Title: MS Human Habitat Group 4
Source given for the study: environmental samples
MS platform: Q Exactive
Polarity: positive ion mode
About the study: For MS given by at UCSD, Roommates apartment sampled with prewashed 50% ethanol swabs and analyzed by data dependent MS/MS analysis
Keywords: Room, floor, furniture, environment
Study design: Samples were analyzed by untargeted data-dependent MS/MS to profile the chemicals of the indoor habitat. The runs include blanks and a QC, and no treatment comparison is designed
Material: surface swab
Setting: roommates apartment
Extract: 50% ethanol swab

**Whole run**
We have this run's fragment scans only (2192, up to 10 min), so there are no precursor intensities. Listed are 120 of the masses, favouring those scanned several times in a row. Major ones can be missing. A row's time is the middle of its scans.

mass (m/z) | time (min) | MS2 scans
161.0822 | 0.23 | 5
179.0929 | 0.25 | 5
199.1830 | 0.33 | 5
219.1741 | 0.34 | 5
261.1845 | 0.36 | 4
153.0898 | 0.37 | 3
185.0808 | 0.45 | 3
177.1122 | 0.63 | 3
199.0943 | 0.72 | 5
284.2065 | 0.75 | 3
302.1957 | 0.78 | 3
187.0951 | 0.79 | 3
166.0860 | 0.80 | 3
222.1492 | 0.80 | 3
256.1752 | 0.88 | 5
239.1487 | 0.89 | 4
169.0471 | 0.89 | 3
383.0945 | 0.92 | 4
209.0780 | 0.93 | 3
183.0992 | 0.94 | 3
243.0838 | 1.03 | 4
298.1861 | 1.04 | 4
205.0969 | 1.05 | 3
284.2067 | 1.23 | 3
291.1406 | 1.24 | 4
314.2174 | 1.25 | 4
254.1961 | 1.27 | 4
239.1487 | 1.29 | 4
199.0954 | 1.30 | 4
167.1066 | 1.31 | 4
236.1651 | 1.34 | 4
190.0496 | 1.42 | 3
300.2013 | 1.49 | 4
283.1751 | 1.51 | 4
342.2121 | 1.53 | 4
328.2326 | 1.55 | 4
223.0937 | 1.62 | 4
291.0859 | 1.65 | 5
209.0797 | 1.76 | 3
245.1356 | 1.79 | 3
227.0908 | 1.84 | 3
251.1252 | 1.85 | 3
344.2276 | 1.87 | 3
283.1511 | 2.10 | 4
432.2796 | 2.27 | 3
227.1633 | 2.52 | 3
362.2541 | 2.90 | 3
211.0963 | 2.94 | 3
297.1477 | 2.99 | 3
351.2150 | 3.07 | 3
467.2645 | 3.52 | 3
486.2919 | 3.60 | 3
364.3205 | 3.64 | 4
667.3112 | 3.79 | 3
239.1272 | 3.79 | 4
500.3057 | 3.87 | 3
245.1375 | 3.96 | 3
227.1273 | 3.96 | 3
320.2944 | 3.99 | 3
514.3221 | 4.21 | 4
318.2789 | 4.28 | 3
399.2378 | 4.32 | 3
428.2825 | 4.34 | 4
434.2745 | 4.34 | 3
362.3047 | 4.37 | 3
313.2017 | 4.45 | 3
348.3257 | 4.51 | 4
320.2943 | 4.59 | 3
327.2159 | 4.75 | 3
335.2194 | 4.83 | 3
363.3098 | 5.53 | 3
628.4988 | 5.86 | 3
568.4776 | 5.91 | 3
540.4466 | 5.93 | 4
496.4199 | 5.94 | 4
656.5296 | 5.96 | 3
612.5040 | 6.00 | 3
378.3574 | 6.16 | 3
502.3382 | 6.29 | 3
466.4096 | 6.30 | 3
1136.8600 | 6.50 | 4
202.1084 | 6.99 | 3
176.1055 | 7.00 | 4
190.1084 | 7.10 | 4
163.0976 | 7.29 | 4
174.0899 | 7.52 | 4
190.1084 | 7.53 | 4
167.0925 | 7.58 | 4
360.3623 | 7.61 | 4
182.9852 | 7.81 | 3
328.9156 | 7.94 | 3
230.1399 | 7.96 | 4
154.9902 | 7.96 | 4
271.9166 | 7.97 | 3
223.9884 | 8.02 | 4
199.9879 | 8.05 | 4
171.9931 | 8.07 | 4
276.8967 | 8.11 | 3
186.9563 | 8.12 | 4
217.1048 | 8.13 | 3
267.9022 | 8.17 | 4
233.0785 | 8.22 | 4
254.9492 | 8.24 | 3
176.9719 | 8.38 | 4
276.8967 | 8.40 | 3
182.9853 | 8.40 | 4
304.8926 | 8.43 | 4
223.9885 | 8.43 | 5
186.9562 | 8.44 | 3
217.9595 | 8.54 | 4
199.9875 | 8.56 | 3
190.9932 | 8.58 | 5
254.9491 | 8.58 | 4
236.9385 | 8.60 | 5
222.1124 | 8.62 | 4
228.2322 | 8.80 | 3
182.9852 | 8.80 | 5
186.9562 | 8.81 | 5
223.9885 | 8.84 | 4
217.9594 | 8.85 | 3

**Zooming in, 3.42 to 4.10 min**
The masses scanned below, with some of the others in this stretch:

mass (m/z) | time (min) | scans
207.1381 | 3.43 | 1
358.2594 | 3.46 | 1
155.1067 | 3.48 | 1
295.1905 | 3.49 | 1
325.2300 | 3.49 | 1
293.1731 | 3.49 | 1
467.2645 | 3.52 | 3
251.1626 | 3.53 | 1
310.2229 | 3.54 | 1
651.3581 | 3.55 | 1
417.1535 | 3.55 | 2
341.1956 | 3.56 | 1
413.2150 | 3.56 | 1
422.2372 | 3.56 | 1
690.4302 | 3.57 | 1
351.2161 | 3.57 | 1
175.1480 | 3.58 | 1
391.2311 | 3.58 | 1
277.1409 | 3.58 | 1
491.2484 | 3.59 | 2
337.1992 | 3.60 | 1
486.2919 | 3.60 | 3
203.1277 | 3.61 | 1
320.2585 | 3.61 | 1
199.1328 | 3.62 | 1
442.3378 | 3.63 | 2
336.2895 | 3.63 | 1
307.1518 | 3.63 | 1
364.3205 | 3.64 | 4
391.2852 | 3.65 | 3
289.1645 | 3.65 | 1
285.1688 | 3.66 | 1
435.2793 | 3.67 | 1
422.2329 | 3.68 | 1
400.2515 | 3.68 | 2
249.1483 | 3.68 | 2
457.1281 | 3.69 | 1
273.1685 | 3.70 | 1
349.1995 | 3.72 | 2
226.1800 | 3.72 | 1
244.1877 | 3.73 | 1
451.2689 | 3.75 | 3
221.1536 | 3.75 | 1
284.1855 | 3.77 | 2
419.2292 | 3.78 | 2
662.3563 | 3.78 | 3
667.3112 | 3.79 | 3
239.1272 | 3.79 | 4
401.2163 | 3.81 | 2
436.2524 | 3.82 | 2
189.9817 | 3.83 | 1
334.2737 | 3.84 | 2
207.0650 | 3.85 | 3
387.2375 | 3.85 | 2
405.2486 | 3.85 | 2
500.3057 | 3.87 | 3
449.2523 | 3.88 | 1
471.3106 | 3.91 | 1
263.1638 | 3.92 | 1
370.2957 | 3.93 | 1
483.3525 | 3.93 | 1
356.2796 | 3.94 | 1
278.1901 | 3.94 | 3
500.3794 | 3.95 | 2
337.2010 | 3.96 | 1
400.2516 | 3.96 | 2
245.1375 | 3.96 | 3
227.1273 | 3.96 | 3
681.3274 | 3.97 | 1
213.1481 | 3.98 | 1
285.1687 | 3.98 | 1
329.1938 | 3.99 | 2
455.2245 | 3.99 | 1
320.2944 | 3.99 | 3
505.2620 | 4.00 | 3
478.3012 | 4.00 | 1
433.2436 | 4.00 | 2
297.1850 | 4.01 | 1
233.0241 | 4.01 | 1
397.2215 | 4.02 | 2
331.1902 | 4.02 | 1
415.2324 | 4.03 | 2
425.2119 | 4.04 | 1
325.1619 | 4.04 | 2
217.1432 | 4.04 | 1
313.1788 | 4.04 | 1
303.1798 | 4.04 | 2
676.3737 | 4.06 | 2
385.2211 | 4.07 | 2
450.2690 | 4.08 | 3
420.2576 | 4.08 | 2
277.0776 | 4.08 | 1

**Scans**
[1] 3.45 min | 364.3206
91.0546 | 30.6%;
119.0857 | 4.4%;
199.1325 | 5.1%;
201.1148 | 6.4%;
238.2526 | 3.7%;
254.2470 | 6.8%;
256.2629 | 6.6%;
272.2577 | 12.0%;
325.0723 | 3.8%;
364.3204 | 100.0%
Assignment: The ion is C23H42NO2+. Class: Benzene and substituted derivatives.
Annotated peaks: 91.0546 C7H7+; 119.0857 C9H11+; 238.2526 C16H32N+ (C7H10O2 lost); 254.2470 C16H32NO+ (C7H10O lost); 256.2629 C16H34NO+ (C7H8O lost); 272.2577 C16H34NO2+ (C7H8 lost); 364.3204 precursor

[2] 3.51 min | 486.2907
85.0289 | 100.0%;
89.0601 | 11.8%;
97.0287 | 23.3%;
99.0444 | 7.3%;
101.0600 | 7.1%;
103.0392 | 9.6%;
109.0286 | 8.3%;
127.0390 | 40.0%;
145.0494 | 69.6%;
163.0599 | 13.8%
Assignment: Likely formula C21H40O11 ([M+NH4]+, ion C21H44NO11+).
Annotated peaks: 85.0289 C4H5O2+; 89.0601 C4H9O2+; 97.0287 C5H5O2+; 99.0444 C5H7O2+; 101.0600 C5H9O2+; 103.0392 C4H7O3+; 109.0286 C6H5O2+; 127.0390 C6H7O3+; 145.0494 C6H9O4+; 163.0599 C6H11O5+

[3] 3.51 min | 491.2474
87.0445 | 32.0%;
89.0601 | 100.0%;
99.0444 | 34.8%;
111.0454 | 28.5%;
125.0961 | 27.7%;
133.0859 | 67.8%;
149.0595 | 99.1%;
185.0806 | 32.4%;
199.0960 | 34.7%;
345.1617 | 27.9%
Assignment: Appears at about the same time as scan 2, and the two masses fit one molecule, C21H40O11, as [M+NH4]+ there and [M+Na]+ here. The ion is then C21H40NaO11+.

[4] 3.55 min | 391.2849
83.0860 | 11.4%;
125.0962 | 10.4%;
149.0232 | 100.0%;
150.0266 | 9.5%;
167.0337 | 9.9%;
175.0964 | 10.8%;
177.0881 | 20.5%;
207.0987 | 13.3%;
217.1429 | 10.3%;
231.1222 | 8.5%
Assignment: Likely formula C24H38O4 ([M+H]+, ion C24H39O4+). Class: Benzene and substituted derivatives.
Annotated peaks: 83.0860 C6H11+; 125.0962 C8H13O+; 149.0232 C8H5O3+; 167.0337 C8H7O4+; 175.0964 C8H15O4+; 217.1429 C11H21O4+ (C13H18 lost)

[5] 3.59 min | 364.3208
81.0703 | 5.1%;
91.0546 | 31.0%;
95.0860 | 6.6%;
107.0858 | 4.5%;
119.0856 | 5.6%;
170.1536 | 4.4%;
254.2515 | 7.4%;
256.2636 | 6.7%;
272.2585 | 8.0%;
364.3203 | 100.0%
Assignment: Ion formula probably C23H42NO2+.
Annotated peaks: 81.0703 C6H9+; 91.0546 C7H7+; 95.0860 C7H11+; 107.0858 C8H11+; 119.0856 C9H11+; 170.1536 C10H20NO+ (C13H22O lost); 256.2636 C16H34NO+ (C7H8O lost); 272.2585 C16H34NO2+ (C7H8 lost); 364.3203 precursor
Candidates, with the chance of each: benzoxonium chloride, CCCCCCCCCCCC[N+](CCO)(CCO)Cc1ccccc1 as [M]+: 24%; Terminaline, CC(C1CCC2C3CCC4C(O)C(O)CCC4(C)C3CCC21C)N(C)C as [M+H]+: 11%; other: 65%

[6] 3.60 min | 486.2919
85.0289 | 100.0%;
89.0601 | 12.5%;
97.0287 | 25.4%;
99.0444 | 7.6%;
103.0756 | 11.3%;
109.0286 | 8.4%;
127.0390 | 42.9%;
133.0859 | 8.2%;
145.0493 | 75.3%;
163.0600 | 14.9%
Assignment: Likely formula C21H40O11 ([M+NH4]+, ion C21H44NO11+).
Annotated peaks: 85.0289 C4H5O2+; 89.0601 C4H9O2+; 97.0287 C5H5O2+; 99.0444 C5H7O2+; 103.0756 C5H11O2+; 109.0286 C6H5O2+; 127.0390 C6H7O3+; 145.0493 C6H9O4+; 163.0600 C6H11O5+

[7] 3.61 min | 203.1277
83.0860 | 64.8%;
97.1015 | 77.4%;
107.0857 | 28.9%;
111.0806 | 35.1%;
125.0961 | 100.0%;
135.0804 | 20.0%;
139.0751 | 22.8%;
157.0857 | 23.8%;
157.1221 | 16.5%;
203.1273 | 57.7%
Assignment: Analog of Azelaic acid (O=C(O)CCCCCCCC(=O)O); mass difference +14.0157, +CH2. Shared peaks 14, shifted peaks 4. So [M+H]+ of C10H18O4. Treat the relationship as a lead only.
Annotated peaks: 83.0860 C6H11+ (C4H8O4 lost); 97.1015 C7H13+ (C3H6O4 lost); 107.0857 C8H11+; 111.0806 C7H11O+ (C3H8O3 lost); 125.0961 C8H13O+ (C2H6O3 lost); 135.0804 C9H11O+; 157.1221 C9H17O2+ (CH2O2 lost); 203.1273 precursor

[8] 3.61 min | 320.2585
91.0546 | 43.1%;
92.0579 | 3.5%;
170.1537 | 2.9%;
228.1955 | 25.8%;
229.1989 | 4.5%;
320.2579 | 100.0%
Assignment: Likely formula C20H34NO2 ([M]+, ion C20H34NO2+).
Annotated peaks: 91.0546 C7H7+; 170.1537 C10H20NO+ (C10H14O lost); 228.1955 C13H26NO2+ (C7H8 lost); 320.2579 precursor
Candidates for C20H34NO2 [M]+, with the chance of each: C[N+](C)(CCCCCCCCCCC(=O)O)Cc1ccccc1 (in silico): 21%; other: 79%

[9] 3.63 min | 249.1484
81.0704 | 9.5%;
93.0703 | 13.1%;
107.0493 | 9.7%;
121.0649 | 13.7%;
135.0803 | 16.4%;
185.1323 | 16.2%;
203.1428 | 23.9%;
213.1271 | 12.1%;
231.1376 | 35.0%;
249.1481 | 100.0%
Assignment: The ion is C15H21O3+. Class: Prenol lipids.
Annotated peaks: 81.0704 C6H9+ (C9H12O3 lost); 93.0703 C7H9+ (C8H12O3 lost); 107.0493 C7H7O+ (C8H14O2 lost); 121.0649 C8H9O+ (C7H12O2 lost); 135.0803 C9H11O+ (C6H10O2 lost); 185.1323 C14H17+ (CH2O2 + H2O lost); 203.1428 C14H19O+ (CH2O2 lost); 213.1271 C15H17O+ (2 H2O lost); 231.1376 C15H19O2+ (H2O lost); 249.1481 precursor

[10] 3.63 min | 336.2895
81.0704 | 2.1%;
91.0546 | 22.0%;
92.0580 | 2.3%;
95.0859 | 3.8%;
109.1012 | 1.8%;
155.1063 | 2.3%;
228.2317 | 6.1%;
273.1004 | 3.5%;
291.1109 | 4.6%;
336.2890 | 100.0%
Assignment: The ion is C21H38NO2+.
Annotated peaks: 81.0704 C6H9+; 91.0546 C7H7+; 95.0859 C7H11+; 109.1012 C8H13+; 155.1063 C9H15O2+ (C12H23N lost); 228.2317 C14H30NO+ (C7H8O lost); 336.2890 precursor

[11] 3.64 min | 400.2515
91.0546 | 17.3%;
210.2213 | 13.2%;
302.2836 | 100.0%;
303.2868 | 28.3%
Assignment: Candidate ion formulas, none certain: C21H38NO4S+ 0.76. If right, neutral C21H37NO4S, [M+H]+. If C21H38NO4S+: fragment formulas: 302.2836 C21H36N+, 210.2213 C14H28N+, 91.0546 C7H7+.

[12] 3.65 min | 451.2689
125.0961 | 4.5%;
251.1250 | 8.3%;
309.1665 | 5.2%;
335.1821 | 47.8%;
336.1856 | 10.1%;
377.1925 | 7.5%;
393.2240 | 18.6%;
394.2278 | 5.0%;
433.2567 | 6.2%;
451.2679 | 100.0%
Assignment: Fragments with one fitting formula: 125.0961 C8H13O+.

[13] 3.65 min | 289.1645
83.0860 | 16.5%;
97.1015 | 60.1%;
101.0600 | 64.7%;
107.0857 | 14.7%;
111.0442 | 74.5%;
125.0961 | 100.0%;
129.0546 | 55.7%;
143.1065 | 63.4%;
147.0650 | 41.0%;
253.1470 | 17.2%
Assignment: The ion is C14H25O6+.
Annotated peaks: 83.0860 C6H11+; 97.1015 C7H13+ (C7H12O6 lost); 101.0600 C5H9O2+ (C9H16O4 lost); 107.0857 C8H11+ (C6H14O6 lost); 111.0442 C6H7O2+ (C8H18O4 lost); 125.0961 C8H13O+ (C6H12O5 lost); 129.0546 C6H9O3+ (C8H16O3 lost); 143.1065 C8H15O2+ (C6H10O4 lost); 147.0650 C6H11O4+ (C8H14O2 lost)

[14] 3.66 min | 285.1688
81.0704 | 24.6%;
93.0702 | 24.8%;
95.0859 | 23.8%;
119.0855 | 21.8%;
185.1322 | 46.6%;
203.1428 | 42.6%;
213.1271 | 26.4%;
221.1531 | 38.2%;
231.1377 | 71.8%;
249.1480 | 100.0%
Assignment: Likely formula C15H24O5 ([M+H]+, ion C15H25O5+).
Annotated peaks: 81.0704 C6H9+; 93.0702 C7H9+ (C8H16O5 lost); 95.0859 C7H11+ (C8H14O5 lost); 119.0855 C9H11+ (C6H14O5 lost); 185.1322 C14H17+; 203.1428 C14H19O+; 213.1271 C15H17O+; 221.1531 C14H21O2+ (CH2O2 + H2O lost); 231.1377 C15H19O2+ (3 H2O lost); 249.1480 C15H21O3+ (2 H2O lost)

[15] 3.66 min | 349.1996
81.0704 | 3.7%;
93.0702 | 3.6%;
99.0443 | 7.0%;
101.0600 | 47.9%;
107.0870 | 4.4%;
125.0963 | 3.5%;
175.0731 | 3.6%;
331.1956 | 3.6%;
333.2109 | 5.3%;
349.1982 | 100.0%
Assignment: Fragments with one fitting formula: 125.0963 C8H13O+, 101.0600 C5H9O2+, 99.0443 C5H7O2+, 93.0702 C7H9+, 81.0704 C6H9+.

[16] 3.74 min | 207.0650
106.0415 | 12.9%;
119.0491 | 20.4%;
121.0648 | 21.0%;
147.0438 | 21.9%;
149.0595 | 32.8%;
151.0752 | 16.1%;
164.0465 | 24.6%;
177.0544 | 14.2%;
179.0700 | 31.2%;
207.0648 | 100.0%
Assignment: The ion is C11H11O4+.
Annotated peaks: 106.0415 C7H6O+•; 119.0491 C8H7O+ (C3H4O3 lost); 121.0648 C8H9O+ (C3H2O3 lost); 147.0438 C9H7O2+ (C2H4O2 lost); 149.0595 C9H9O2+ (C2H2O2 lost); 151.0752 C9H11O2+ (C2O2 lost); 164.0465 C9H8O3+•; 177.0544 C10H9O3+ (CH2O lost); 179.0700 C10H11O3+ (CO lost); 207.0648 precursor

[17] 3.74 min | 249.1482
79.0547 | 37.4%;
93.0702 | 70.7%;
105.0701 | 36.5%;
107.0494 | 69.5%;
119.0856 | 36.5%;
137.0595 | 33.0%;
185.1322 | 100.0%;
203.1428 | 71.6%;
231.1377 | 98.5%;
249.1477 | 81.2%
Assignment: Elutes with scan 14, and together they fit one molecule, C15H24O5, as [M+H]+ there and [M+H-2H2O]+ here. That would make the ion C15H21O3+.
Annotated peaks: 79.0547 C6H7+ (C9H14O3 lost); 93.0702 C7H9+ (C8H12O3 lost); 105.0701 C8H9+ (C7H12O3 lost); 107.0494 C7H7O+ (C8H14O2 lost); 119.0856 C9H11+ (C6H10O3 lost); 137.0595 C8H9O2+ (C7H12O lost); 185.1322 C14H17+ (CH2O2 + H2O lost); 203.1428 C14H19O+ (CH2O2 lost); 231.1377 C15H19O2+ (H2O lost); 249.1477 precursor

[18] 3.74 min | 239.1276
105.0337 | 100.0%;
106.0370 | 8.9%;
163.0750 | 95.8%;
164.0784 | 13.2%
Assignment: Likely formula C13H18O4 ([M+H]+, ion C13H19O4+). Class: Benzene and substituted derivatives.
Annotated peaks: 105.0337 C7H5O+ (C6H14O3 lost); 163.0750 C10H11O2+ (C3H8O2 lost)

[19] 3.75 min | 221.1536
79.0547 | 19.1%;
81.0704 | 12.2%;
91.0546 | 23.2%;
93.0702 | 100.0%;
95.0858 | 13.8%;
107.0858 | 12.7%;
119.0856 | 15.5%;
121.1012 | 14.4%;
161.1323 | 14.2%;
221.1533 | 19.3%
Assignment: The ion is C14H21O2+.
Annotated peaks: 79.0547 C6H7+ (C8H14O2 lost); 81.0704 C6H9+ (C8H12O2 lost); 91.0546 C7H7+ (C7H14O2 lost); 93.0702 C7H9+ (C7H12O2 lost); 95.0858 C7H11+ (C7H10O2 lost); 107.0858 C8H11+ (C6H10O2 lost); 119.0856 C9H11+ (C5H10O2 lost); 121.1012 C9H13+ (C5H8O2 lost); 161.1323 C12H17+ (C2H4O2 lost); 221.1533 precursor

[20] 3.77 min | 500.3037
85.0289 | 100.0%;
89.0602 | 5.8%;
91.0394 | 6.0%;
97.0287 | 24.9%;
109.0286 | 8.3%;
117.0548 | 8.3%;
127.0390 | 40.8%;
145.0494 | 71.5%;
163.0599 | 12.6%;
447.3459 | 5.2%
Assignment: Likely formula C22H42O11 ([M+NH4]+, ion C22H46NO11+). Class: Fatty Acyls.
Annotated peaks: 85.0289 C4H5O2+; 89.0602 C4H9O2+; 91.0394 C3H7O3+; 97.0287 C5H5O2+; 109.0286 C6H5O2+; 117.0548 C5H9O3+; 127.0390 C6H7O3+; 145.0494 C6H9O4+; 163.0599 C6H11O5+
Candidates for C22H42O11 [M+NH4]+, with the chance of each: decyl beta-maltopyranoside, CCCCCCCCCCOC1OC(CO)C(OC2OC(CO)C(O)C(O)C2O)C(O)C1O: 10%; CCCCCCCCCCOC1OC(CO)C(O)C(O)C1OC1OC(CO)C(O)C(O)C1O: 7%; other: 83%

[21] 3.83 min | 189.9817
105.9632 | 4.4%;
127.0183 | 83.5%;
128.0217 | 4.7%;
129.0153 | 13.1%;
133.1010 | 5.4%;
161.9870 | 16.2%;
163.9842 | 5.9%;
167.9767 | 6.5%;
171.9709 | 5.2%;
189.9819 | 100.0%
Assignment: Likely formula C7H5Cl2NO ([M+H]+, ion C7H6Cl2NO+). Class: Benzene and substituted derivatives.
Annotated peaks: 127.0183 C6H6ClN+•; 161.9870 C6H6Cl2N+ (CO lost); 171.9709 C7H4Cl2N+ (H2O lost); 189.9819 precursor
Candidates for C7H5Cl2NO [M+H]+, with the chance of each: N-(3,4-dichlorophenyl)formamide, O=CNc1ccc(Cl)c(Cl)c1: 14%; N-(2,5-dichlorophenyl)formamide, O=CNc1cc(Cl)ccc1Cl: 11%; other: 75%

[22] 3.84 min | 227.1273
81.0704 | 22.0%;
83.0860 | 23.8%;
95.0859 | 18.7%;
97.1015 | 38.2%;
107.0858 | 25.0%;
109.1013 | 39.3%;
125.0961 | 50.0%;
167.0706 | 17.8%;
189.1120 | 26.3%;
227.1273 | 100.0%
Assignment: The ion is C12H19O4+. Possibly formed in the source.
Annotated peaks: 81.0704 C6H9+ (C6H10O4 lost); 83.0860 C6H11+ (C6H8O4 lost); 95.0859 C7H11+ (C5H8O4 lost); 97.1015 C7H13+ (C5H6O4 lost); 107.0858 C8H11+ (C4H8O4 lost); 109.1013 C8H13+ (C4H6O4 lost); 125.0961 C8H13O+ (C4H6O3 lost); 167.0706 C9H11O3+ (C3H8O lost); 189.1120 C9H17O4+ (C3H2 lost); 227.1273 precursor

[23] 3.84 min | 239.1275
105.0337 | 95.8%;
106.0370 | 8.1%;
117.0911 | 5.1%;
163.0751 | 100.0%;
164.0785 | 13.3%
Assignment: Likely formula C13H18O4 ([M+H]+, ion C13H19O4+). Class: Benzene and substituted derivatives.
Annotated peaks: 105.0337 C7H5O+ (C6H14O3 lost); 117.0911 C6H13O2+ (C7H6O2 lost); 163.0751 C10H11O2+ (C3H8O2 lost)

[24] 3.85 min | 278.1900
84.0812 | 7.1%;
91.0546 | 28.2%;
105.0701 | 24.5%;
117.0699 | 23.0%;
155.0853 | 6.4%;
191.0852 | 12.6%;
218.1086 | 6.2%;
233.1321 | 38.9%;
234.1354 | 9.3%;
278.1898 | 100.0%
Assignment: [M+H]+ of Amitriptyline (C20H23N); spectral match. CN(C)CCC=C1c2ccccc2CCc2ccccc21. Class: Benzenoids / Dibenzocycloheptenes.
Annotated peaks: 84.0812 C5H10N+ (C15H14 lost); 91.0546 C7H7+ benzyl/tropylium; 105.0701 C8H9+ (C12H15N lost); 117.0699 C9H9+ (C11H15N lost); 155.0853 C12H11+ (C8H13N lost); 191.0852 C15H11+ (C5H13N lost); 218.1086 C17H14+•; 233.1321 C18H17+ (C2H7N lost); 278.1898 precursor

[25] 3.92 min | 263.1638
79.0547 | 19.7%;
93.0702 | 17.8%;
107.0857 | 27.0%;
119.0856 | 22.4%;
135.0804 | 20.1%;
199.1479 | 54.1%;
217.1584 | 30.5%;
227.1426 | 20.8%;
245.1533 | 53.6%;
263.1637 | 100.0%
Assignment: The ion is C16H23O3+.
Annotated peaks: 79.0547 C6H7+ (C10H16O3 lost); 93.0702 C7H9+ (C9H14O3 lost); 107.0857 C8H11+ (C8H12O3 lost); 119.0856 C9H11+ (C7H12O3 lost); 135.0804 C9H11O+ (C7H12O2 lost); 199.1479 C15H19+ (CH2O2 + H2O lost); 217.1584 C15H21O+ (CH2O2 lost); 227.1426 C16H19O+ (2 H2O lost); 245.1533 C16H21O2+ (H2O lost); 263.1637 precursor

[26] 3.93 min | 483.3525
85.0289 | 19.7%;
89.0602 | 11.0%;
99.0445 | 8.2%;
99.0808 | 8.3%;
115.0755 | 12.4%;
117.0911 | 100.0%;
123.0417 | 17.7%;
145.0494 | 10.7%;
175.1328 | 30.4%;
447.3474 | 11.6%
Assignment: Tentatively PPG (8), CC(O)COC(C)COC(C)COC(C)COC(C)COC(C)COC(C)COC(C)CO (C24H50O9, [M+H]+). Class: Organooxygen compounds. This scan alone may not settle the call.
Annotated peaks: 85.0289 C4H5O2+; 89.0602 C4H9O2+; 99.0445 C5H7O2+; 99.0808 C6H11O+; 115.0755 C6H11O2+; 117.0911 C6H13O2+; 145.0494 C6H9O4+; 175.1328 C9H19O3+
Candidates for C24H50O9 [M+H]+, with the chance of each: PPG (8), CC(O)COC(C)COC(C)COC(C)COC(C)COC(C)COC(C)COC(C)CO: 58%; OCCCOCCCOCCCOCCCOCCCOCCCOCCCOCCCO: 3%; other: 39%

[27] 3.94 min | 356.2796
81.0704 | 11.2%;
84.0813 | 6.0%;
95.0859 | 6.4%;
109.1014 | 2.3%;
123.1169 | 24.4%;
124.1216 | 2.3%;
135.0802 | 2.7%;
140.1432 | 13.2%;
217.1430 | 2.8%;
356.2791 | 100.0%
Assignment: Likely formula C20H37NO4 ([M+H]+, ion C20H38NO4+). Class: Fatty Acyls.
Annotated peaks: 81.0704 C6H9+; 84.0813 C5H10N+; 95.0859 C7H11+; 109.1014 C8H13+; 123.1169 C9H15+; 135.0802 C9H11O+; 140.1432 C9H18N+; 217.1430 C11H21O4+ (C9H17N lost); 356.2791 precursor
Candidates for C20H37NO4 [M+H]+, with the chance of each: COC(=O)CCCCCCCCC(=O)OC1CC(C)(C)NC(C)(C)C1 (in silico): 20%; other: 80%

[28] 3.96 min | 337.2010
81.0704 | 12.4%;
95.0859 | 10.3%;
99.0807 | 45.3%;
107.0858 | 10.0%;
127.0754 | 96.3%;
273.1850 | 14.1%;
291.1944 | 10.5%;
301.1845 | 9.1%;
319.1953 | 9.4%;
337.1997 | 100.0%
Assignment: Ion formula probably C19H29O5+.
Annotated peaks: 81.0704 C6H9+; 95.0859 C7H11+; 99.0807 C6H11O+; 107.0858 C8H11+; 127.0754 C7H11O2+; 273.1850 C18H25O2+ (CH2O2 + H2O lost); 337.1997 precursor

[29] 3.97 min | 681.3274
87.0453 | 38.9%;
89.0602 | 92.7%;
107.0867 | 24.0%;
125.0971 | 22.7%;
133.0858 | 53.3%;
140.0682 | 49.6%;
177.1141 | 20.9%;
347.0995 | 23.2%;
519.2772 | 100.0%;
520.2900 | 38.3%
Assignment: Likely formula C29H54O16 ([M+Na]+, ion C29H54NaO16+). This ion alone may not settle the call.
Annotated peaks: 89.0602 C4H9O2+; 125.0971 C8H13O+; 519.2772 C23H44NaO11+ (C6H10O5 lost); 520.2900 C25H44O11+•

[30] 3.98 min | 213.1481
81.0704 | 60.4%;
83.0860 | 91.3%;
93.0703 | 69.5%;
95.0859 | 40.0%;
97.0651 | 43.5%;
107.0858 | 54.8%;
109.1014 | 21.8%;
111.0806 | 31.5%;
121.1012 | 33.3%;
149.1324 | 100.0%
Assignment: The ion is C12H21O3+.
Annotated peaks: 81.0704 C6H9+ (C6H12O3 lost); 83.0860 C6H11+ (C6H10O3 lost); 93.0703 C7H9+ (C5H12O3 lost); 95.0859 C7H11+ (C5H10O3 lost); 97.0651 C6H9O+ (C6H12O2 lost); 107.0858 C8H11+ (C4H10O3 lost); 109.1014 C8H13+ (C4H8O3 lost); 111.0806 C7H11O+ (C5H10O2 lost); 121.1012 C9H13+ (C3H8O3 lost); 149.1324 C11H17+ (CH2O2 + H2O lost)

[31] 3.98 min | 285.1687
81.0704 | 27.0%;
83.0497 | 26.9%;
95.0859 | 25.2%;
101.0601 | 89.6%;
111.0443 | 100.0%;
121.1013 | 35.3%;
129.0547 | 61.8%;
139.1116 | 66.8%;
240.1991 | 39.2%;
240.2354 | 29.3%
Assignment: The ion is C15H25O5+.
Annotated peaks: 81.0704 C6H9+; 83.0497 C5H7O+; 95.0859 C7H11+ (C8H14O5 lost); 101.0601 C5H9O2+ (C10H16O3 lost); 111.0443 C6H7O2+ (C9H18O3 lost); 121.1013 C9H13+ (C6H12O5 lost); 129.0547 C6H9O3+ (C9H16O2 lost); 139.1116 C9H15O+ (C6H10O4 lost)

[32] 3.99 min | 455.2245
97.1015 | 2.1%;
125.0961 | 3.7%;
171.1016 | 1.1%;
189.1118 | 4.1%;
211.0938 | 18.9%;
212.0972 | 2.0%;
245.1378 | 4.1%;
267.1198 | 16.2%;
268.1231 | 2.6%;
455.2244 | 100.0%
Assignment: Ion formula probably C21H36NaO9+.
Annotated peaks: 97.1015 C7H13+; 125.0961 C8H13O+; 171.1016 C9H15O3+; 189.1118 C9H17O4+; 211.0938 C9H16NaO4+; 245.1378 C12H21O5+; 267.1198 C12H20NaO5+ (C9H16O4 lost); 455.2244 precursor

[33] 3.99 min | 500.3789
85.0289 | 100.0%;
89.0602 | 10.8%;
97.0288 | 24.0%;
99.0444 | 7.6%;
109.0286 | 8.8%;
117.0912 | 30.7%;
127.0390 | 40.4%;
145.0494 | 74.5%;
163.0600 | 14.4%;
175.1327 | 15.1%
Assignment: Appears at about the same time as scan 26, and together they fit one molecule, C24H50O9, as [M+H]+ there and [M+NH4]+ here. [M+NH4]+ of C24H50O9; a weak lead is PPG (8), CC(O)COC(C)COC(C)COC(C)COC(C)COC(C)COC(C)COC(C)CO or something close to it. Class: Organooxygen compounds.
Annotated peaks: 85.0289 C4H5O2+; 89.0602 C4H9O2+; 97.0288 C5H5O2+; 99.0444 C5H7O2+; 109.0286 C6H5O2+; 117.0912 C6H13O2+; 127.0390 C6H7O3+; 145.0494 C6H9O4+; 163.0600 C6H11O5+; 175.1327 C9H19O3+
Candidates for C24H50O9 [M+NH4]+, with the chance of each: PPG (8), CC(O)COC(C)COC(C)COC(C)COC(C)COC(C)COC(C)COC(C)CO: 18%; OCCCOCCCOCCCOCCCOCCCOCCCOCCCOCCCO: 4%; other: 78%

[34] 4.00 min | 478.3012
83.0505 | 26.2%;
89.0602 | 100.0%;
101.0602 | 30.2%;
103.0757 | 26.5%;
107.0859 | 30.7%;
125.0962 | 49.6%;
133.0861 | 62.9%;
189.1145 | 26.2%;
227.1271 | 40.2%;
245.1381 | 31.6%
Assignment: Ion formula probably C23H44NO9+. This scan alone may not settle the call.

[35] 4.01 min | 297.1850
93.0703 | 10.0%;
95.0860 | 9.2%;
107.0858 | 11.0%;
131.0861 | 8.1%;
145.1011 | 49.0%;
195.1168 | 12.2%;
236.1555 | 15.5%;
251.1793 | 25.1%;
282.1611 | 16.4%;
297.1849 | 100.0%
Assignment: The ion is C20H25O2+. Class: Prenol lipids.
Annotated peaks: 93.0703 C7H9+; 95.0860 C7H11+; 107.0858 C8H11+ (C12H14O2 lost); 131.0861 C10H11+ (C10H14O2 lost); 145.1011 C11H13+ (C9H12O2 lost); 195.1168 C15H15+ (C5H10O2 lost); 236.1555 C18H20+•; 251.1793 C19H23+ (CH2O2 lost); 282.1611 C19H22O2+•; 297.1849 precursor

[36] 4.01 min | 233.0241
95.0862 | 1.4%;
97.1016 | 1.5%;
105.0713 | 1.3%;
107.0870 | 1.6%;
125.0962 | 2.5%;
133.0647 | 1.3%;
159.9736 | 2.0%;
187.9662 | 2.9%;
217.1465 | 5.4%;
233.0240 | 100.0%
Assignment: The ion is C9H11Cl2N2O+. This scan alone may not settle the call.

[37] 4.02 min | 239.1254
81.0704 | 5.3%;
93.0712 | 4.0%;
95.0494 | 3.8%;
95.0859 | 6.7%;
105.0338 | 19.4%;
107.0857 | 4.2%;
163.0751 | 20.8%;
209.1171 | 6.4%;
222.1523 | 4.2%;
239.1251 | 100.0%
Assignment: The ion is C11H20NaO4+. This ion alone may not settle the call.

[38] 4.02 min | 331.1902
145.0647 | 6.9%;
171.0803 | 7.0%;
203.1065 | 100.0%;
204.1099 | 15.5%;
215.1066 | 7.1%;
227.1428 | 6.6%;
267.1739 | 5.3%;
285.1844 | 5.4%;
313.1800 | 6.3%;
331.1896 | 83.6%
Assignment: [M+H]+ of C20H26O4; a weak lead is 15-Hydroxy-7-oxodehydroabietic acid, CC(C)(O)c1ccc2c(c1)C(=O)CC1C(C)(C(=O)O)CCCC21C or something close to it.
Annotated peaks: 145.0647 C10H9O+ (C10H18O3 lost); 171.0803 C12H11O+ (C8H16O3 lost); 203.1065 C13H15O2+ (C7H12O2 lost); 215.1066 C14H15O2+ (C6H12O2 lost); 227.1428 C16H19O+ (C4H8O3 lost); 267.1739 C19H23O+ (CH2O2 + H2O lost); 285.1844 C19H25O2+ (CH2O2 lost); 313.1800 C20H25O3+ (H2O lost); 331.1896 precursor
Candidates for C20H26O4 [M+H]+, with the chance of each: 15-Hydroxy-7-oxodehydroabietic acid, CC(C)(O)c1ccc2c(c1)C(=O)CC1C(C)(C(=O)O)CCCC21C: 39%; other: 61%

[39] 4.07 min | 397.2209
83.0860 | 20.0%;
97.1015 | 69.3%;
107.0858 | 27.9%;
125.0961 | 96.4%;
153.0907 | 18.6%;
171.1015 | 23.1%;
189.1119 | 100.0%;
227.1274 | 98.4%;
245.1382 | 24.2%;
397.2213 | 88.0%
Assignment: Ion formula probably C21H33O7+. This ion alone may not settle the call.
Annotated peaks: 83.0860 C6H11+; 97.1015 C7H13+; 107.0858 C8H11+; 125.0961 C8H13O+; 153.0907 C9H13O2+; 171.1015 C9H15O3+; 189.1119 C9H17O4+; 227.1274 C12H19O4+ (C9H14O3 lost); 245.1382 C12H21O5+ (C9H12O2 lost); 397.2213 precursor

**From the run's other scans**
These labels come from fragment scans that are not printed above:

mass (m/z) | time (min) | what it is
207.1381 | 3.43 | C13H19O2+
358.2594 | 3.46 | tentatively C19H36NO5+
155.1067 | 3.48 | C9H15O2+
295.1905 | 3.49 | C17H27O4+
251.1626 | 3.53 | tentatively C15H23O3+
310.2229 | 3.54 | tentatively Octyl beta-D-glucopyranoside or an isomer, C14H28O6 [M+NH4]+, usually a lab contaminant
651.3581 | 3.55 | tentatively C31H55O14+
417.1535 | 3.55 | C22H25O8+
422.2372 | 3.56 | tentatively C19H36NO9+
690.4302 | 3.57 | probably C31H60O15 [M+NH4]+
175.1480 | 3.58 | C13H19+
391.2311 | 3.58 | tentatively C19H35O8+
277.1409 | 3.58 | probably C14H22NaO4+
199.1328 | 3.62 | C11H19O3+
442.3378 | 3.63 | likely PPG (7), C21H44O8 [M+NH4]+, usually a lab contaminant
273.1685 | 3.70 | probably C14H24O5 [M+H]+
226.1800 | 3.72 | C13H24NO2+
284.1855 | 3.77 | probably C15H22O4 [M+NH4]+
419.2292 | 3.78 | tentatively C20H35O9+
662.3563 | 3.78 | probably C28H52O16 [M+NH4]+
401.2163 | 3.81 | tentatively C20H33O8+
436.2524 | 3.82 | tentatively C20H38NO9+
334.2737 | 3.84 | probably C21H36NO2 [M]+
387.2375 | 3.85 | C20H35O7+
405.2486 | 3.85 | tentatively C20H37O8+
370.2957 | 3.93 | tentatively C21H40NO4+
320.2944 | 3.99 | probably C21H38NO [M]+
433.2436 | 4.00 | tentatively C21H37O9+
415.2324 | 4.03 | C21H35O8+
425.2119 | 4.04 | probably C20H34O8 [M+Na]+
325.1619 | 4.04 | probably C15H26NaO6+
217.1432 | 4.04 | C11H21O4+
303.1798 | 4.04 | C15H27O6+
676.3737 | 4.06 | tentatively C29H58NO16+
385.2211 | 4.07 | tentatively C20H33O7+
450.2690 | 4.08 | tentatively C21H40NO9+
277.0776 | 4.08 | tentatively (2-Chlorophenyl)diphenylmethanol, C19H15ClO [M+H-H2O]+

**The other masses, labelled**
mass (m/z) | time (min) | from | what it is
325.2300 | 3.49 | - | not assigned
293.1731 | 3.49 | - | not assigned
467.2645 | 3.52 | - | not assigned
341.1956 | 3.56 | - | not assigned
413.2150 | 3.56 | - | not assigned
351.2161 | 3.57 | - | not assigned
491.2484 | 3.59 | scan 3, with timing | probably [M+Na]+ of the molecule that gives 486.2919 (C21H40O11)
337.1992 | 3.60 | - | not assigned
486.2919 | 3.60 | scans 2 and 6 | probably C21H40O11 [M+NH4]+
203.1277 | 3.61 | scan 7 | probably C10H18O4 [M+H]+
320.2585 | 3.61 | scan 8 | probably C20H34NO2 [M]+
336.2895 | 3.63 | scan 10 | C21H38NO2+
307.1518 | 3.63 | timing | probably [M+Na]+ of the molecule that gives 285.1688 (C15H24O5)
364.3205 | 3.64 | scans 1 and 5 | C23H42NO2+
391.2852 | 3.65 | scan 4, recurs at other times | probably C24H38O4 [M+H]+ (perhaps background, or a peak's tail)
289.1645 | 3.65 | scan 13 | C14H25O6+
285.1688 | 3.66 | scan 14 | probably C15H24O5 [M+H]+
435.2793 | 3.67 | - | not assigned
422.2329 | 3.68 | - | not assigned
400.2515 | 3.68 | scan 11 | not assigned
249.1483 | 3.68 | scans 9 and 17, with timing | probably [M+H-2H2O]+ of the molecule that gives 285.1688 (C15H24O5)
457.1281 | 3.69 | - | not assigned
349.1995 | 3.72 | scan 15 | not assigned
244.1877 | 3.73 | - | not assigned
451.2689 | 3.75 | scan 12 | not assigned
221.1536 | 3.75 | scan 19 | C14H21O2+
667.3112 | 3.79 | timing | probably [M+Na]+ of the molecule that gives 662.3563 (C28H52O16)
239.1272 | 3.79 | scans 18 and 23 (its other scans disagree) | probably C13H18O4 [M+H]+
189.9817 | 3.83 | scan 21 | probably C7H5Cl2NO [M+H]+
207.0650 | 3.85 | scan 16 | C11H11O4+
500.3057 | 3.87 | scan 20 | probably C22H42O11 [M+NH4]+
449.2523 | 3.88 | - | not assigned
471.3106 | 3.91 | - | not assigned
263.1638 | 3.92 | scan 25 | C16H23O3+
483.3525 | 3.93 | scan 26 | tentatively PPG (8), C24H50O9 [M+H]+, usually a lab contaminant
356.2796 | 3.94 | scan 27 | probably C20H37NO4 [M+H]+
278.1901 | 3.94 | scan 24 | putatively Amitriptyline, C20H23N [M+H]+
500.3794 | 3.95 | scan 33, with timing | probably [M+NH4]+ of the molecule that gives 483.3525 (tentatively PPG (8)), usually a lab contaminant
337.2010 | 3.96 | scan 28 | tentatively C19H29O5+
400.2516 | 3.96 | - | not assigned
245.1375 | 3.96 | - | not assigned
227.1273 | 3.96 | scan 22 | C12H19O4+
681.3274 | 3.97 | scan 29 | probably C29H54O16 [M+Na]+
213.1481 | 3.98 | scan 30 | C12H21O3+
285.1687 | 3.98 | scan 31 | C15H25O5+
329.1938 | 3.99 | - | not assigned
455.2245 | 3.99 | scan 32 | tentatively C21H36NaO9+
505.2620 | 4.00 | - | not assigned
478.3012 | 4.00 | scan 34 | tentatively C23H44NO9+
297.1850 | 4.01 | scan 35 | C20H25O2+
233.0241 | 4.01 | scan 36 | probably C9H11Cl2N2O+
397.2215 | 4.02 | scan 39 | tentatively C21H33O7+
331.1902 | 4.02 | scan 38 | tentatively 15-Hydroxy-7-oxodehydroabietic acid or an isomer, C20H26O4 [M+H]+
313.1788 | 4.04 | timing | probably [M+H-H2O]+ of the molecule that gives 331.1902 (tentatively 15-Hydroxy-7-oxodehydroabietic acid or an isomer)
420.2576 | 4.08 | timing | probably [M+NH4]+ of the molecule that gives 425.2119 (C20H34O8)

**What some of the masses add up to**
- At 3.60 min, 2 masses probably come from one molecule, C21H40O11: 486.2919 [M+NH4]+ and 491.2484 [M+Na]+.
- At 3.66 min, 3 masses probably come from one molecule, C15H24O5: 285.1688 [M+H]+, 307.1518 [M+Na]+ and 249.1483 [M+H-2H2O]+.
- At 3.78 min, 2 masses probably come from one molecule, C28H52O16: 662.3563 [M+NH4]+ and 667.3112 [M+Na]+.
- At 3.93 min, 2 masses probably come from one molecule, tentatively PPG (8) (C24H50O9), usually a lab contaminant: 483.3525 [M+H]+ and 500.3794 [M+NH4]+.
- At 4.02 min, 2 masses probably come from one molecule, tentatively 15-Hydroxy-7-oxodehydroabietic acid or an isomer (C20H26O4): 331.1902 [M+H]+ and 313.1788 [M+H-H2O]+.
- At 4.04 min, 2 masses probably come from one molecule, C20H34O8: 425.2119 [M+Na]+ and 420.2576 [M+NH4]+.